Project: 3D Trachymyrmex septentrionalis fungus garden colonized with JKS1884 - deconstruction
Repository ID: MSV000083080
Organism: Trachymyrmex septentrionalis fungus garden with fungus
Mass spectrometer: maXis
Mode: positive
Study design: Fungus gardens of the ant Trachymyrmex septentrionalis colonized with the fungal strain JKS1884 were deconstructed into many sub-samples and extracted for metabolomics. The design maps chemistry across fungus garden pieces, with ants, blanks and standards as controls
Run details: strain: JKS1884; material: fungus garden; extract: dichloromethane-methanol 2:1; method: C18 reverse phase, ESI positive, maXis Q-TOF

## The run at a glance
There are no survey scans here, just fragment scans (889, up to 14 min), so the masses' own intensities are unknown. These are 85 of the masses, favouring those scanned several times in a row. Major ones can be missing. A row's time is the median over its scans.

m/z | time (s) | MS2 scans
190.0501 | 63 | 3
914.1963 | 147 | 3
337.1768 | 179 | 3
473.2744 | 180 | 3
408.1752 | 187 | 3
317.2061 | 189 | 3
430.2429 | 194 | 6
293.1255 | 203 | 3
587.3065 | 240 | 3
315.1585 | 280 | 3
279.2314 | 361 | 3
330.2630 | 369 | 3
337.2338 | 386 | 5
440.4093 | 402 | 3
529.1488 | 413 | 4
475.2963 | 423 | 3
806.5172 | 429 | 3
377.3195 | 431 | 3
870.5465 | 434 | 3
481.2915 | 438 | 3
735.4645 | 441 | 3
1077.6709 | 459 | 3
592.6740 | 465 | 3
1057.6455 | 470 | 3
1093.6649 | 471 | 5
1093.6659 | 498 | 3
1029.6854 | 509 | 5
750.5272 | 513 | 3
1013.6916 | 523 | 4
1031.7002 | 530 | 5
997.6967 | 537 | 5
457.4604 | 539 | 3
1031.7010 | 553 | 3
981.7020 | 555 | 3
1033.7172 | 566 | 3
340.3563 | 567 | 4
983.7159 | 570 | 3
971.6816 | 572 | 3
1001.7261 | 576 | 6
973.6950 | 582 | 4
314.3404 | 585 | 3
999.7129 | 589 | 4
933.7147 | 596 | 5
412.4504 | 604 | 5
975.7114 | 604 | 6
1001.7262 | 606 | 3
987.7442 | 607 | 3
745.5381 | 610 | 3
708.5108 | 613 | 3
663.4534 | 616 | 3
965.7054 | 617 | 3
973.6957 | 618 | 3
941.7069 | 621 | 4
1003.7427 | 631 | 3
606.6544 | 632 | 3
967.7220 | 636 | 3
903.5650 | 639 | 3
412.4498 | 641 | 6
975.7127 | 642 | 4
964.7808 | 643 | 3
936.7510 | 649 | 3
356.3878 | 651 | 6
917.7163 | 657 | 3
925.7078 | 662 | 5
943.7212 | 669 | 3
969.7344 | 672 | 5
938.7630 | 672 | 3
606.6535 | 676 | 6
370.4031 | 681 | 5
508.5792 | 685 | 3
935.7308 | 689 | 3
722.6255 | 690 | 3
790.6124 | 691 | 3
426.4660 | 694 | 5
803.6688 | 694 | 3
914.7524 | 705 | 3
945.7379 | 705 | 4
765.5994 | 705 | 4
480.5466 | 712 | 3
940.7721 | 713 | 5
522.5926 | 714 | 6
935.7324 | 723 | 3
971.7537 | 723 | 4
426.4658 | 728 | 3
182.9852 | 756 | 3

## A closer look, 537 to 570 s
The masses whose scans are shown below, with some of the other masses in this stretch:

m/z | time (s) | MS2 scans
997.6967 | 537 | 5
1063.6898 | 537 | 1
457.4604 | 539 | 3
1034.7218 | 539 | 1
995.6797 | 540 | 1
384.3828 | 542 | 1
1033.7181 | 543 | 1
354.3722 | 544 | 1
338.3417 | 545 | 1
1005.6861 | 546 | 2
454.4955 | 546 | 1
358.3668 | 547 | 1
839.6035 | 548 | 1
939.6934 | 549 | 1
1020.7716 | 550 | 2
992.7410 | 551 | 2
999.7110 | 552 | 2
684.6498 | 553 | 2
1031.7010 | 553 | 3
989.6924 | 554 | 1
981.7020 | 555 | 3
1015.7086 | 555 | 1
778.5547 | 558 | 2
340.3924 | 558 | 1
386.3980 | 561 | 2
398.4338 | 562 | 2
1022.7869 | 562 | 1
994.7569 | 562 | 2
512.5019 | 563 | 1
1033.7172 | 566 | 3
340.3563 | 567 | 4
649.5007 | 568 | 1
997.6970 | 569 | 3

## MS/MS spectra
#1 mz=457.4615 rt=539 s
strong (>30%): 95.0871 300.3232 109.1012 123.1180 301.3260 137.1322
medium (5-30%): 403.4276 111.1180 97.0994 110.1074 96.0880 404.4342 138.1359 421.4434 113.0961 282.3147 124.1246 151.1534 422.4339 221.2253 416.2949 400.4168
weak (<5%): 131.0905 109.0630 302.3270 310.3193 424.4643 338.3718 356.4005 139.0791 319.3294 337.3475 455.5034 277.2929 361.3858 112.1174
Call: Tentative composition C29H61O3+. This scan alone may not settle the call. Some main peaks are unassigned, so the spectrum may be mixed.

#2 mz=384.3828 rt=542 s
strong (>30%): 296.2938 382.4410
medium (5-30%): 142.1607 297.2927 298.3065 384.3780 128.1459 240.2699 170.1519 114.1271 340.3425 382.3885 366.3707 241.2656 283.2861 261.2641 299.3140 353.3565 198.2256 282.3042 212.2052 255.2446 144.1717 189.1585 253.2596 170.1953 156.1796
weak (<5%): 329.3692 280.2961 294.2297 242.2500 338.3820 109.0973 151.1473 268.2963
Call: Tentative composition C24H50NO2+. This scan alone may not settle the call. Some main peaks are unassigned, so the spectrum may be mixed.

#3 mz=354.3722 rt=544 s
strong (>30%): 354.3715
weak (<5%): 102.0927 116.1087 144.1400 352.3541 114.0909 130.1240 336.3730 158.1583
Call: Likely formula C23H47NO ([M+H]+, ion C23H48NO+).

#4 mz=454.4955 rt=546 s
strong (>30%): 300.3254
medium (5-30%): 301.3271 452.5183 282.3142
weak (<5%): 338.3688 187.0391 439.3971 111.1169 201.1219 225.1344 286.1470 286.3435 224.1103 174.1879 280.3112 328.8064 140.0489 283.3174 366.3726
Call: Tentative composition C30H64NO+. Confidence 0.81.
Fragment ions:
- 300.3254: C19H42NO+ (C11H22 lost)

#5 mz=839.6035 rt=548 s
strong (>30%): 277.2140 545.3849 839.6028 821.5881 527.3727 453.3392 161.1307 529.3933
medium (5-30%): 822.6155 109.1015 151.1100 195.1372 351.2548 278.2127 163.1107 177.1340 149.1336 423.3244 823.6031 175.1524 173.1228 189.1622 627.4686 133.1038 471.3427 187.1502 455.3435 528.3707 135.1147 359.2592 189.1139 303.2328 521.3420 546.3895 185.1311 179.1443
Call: Fragments with one fitting formula: 149.1336 C11H17+, 109.1015 C8H13+.

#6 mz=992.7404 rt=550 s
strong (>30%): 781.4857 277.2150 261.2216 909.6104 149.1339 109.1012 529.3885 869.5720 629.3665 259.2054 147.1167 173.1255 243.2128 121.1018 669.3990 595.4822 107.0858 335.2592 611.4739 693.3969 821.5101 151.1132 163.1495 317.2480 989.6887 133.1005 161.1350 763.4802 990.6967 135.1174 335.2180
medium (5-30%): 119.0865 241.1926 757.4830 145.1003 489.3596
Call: Fragments with one fitting formula: 147.1167 C11H15+, 135.1174 C10H15+, 121.1018 C9H13+, 119.0865 C9H11+, 109.1012 C8H13+, 107.0858 C8H11+.

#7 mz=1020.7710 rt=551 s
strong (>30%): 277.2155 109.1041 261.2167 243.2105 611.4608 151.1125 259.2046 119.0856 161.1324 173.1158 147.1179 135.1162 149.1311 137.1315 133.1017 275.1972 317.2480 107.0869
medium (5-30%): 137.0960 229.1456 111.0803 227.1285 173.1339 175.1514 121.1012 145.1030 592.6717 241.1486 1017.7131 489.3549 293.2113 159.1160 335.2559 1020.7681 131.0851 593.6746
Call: Fragments with one fitting formula: 161.1324 C12H17+, 151.1125 C10H15O+, 147.1179 C11H15+, 135.1162 C10H15+, 133.1017 C10H13+, 131.0851 C10H11+, 121.1012 C9H13+, 119.0856 C9H11+.

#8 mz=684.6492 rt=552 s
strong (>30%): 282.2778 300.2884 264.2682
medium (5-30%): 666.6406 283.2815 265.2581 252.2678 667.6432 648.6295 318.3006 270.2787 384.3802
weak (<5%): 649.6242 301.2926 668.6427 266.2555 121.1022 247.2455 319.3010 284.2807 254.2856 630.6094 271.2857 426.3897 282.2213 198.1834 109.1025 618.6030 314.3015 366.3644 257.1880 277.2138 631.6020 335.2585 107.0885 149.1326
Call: Precursor loses H2O to 666.6406, 2 H2O to 648.6295.

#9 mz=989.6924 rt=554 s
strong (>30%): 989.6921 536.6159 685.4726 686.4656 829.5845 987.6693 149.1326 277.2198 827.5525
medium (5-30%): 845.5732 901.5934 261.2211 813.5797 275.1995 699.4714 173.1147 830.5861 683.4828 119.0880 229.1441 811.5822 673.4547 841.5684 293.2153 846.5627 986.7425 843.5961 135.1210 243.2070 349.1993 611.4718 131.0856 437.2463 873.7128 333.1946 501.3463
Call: Fragments with one fitting formula: 149.1326 C11H17+, 131.0856 C10H11+.

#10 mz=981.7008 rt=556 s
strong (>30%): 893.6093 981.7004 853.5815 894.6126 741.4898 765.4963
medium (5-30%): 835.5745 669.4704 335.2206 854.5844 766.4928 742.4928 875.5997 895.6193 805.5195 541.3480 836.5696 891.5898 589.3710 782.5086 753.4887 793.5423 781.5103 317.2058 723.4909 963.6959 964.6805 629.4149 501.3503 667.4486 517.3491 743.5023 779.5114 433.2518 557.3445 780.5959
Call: Precursor loses NH3 to 964.6805, H2O to 963.6959.

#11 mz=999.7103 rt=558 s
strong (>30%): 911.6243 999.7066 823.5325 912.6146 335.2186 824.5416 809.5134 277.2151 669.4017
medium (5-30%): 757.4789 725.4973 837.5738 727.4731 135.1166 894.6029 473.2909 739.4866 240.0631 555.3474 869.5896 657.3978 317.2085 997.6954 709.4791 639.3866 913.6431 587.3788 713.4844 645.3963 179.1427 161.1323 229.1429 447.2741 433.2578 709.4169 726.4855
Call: Fragments with one fitting formula: 161.1323 C12H17+, 135.1166 C10H15+.

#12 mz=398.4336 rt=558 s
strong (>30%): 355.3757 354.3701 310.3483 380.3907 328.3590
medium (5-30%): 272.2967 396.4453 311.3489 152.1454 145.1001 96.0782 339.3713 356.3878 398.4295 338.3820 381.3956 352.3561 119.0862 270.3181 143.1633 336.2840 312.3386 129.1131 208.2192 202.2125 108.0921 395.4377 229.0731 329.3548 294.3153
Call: Precursor loses C3H6 to 356.3878. Fragments with one fitting formula: 129.1131 C5H13N4+, 119.0862 C9H11+.

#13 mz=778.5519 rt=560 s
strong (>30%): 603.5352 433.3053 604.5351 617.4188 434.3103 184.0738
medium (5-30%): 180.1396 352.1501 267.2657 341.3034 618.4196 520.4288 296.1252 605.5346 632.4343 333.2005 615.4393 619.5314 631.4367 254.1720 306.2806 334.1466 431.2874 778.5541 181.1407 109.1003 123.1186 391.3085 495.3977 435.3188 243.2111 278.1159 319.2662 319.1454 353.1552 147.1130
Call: Fragments with one fitting formula: 147.1130 C6H15N2O2+.

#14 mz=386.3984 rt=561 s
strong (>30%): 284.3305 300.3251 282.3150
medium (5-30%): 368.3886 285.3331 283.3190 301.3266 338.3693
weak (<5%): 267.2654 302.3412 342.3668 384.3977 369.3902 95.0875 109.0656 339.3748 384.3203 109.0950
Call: Likely formula C24H51NO2 ([M+H]+, ion C24H52NO2+). Confidence 0.72.
Fragment ions:
- 282.3150: C19H40N+ (C5H12O2 lost)
- 284.3305: C19H42N+ (C5H10O2 lost)
- 300.3251: C19H42NO+ (C5H10O lost)
- 368.3886: C24H50NO+ (H2O lost)

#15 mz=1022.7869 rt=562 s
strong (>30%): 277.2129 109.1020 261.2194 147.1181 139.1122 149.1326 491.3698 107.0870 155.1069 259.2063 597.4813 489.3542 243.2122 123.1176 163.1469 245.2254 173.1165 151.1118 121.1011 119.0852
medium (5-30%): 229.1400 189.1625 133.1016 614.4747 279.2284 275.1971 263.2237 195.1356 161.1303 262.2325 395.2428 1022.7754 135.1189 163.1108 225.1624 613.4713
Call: Fragments with one fitting formula: 149.1326 C11H17+, 139.1122 C9H15O+, 133.1016 C10H13+, 123.1176 C9H15+, 121.1011 C9H13+, 119.0852 C9H11+, 109.1020 C8H13+.

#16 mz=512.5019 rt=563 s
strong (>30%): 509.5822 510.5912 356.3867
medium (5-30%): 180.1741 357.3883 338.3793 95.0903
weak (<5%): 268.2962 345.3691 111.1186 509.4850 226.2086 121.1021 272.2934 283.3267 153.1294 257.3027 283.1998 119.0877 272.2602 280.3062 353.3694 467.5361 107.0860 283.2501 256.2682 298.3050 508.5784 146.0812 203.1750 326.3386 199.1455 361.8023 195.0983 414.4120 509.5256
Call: Tentative composition C32H66NO3+. Some main peaks are unassigned, so the spectrum may be mixed.

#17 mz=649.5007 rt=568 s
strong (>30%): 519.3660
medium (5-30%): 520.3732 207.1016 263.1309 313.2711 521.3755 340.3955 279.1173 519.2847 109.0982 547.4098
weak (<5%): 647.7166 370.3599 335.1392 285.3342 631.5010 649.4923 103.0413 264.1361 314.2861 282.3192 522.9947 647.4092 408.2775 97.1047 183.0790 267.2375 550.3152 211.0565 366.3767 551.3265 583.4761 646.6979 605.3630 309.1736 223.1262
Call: Tentative composition C37H70NaO7+. This scan alone may not settle the call. Confidence 0.75.
Fragment ions:
- 207.1016: C12H15O3+
- 519.3660: C29H52NaO6+ (C8H18O lost)

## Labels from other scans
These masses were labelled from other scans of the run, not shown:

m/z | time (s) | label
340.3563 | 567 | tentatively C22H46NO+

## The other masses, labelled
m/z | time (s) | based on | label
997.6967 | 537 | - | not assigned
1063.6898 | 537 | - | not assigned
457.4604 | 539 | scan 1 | tentatively C29H61O3+ (the spectrum may be mixed)
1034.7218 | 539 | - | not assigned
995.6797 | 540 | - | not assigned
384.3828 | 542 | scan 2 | tentatively C24H50NO2+ (the spectrum may be mixed)
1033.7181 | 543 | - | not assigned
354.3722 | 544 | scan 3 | probably C23H47NO [M+H]+
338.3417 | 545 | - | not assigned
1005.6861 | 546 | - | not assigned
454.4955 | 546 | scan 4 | tentatively C30H64NO+
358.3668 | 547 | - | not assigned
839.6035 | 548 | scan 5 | not assigned
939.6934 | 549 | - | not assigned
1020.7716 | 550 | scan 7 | not assigned
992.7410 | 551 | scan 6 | not assigned
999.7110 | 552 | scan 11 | not assigned
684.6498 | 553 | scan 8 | not assigned
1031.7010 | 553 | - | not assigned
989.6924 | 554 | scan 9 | not assigned
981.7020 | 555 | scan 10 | not assigned
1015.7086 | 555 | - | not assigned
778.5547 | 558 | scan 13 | not assigned
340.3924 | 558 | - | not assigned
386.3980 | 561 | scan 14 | probably C24H51NO2 [M+H]+
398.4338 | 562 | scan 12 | not assigned
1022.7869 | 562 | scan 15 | not assigned
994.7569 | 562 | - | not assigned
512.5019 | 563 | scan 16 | tentatively C32H66NO3+ (the spectrum may be mixed)
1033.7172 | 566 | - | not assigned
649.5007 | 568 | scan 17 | tentatively C37H70NaO7+
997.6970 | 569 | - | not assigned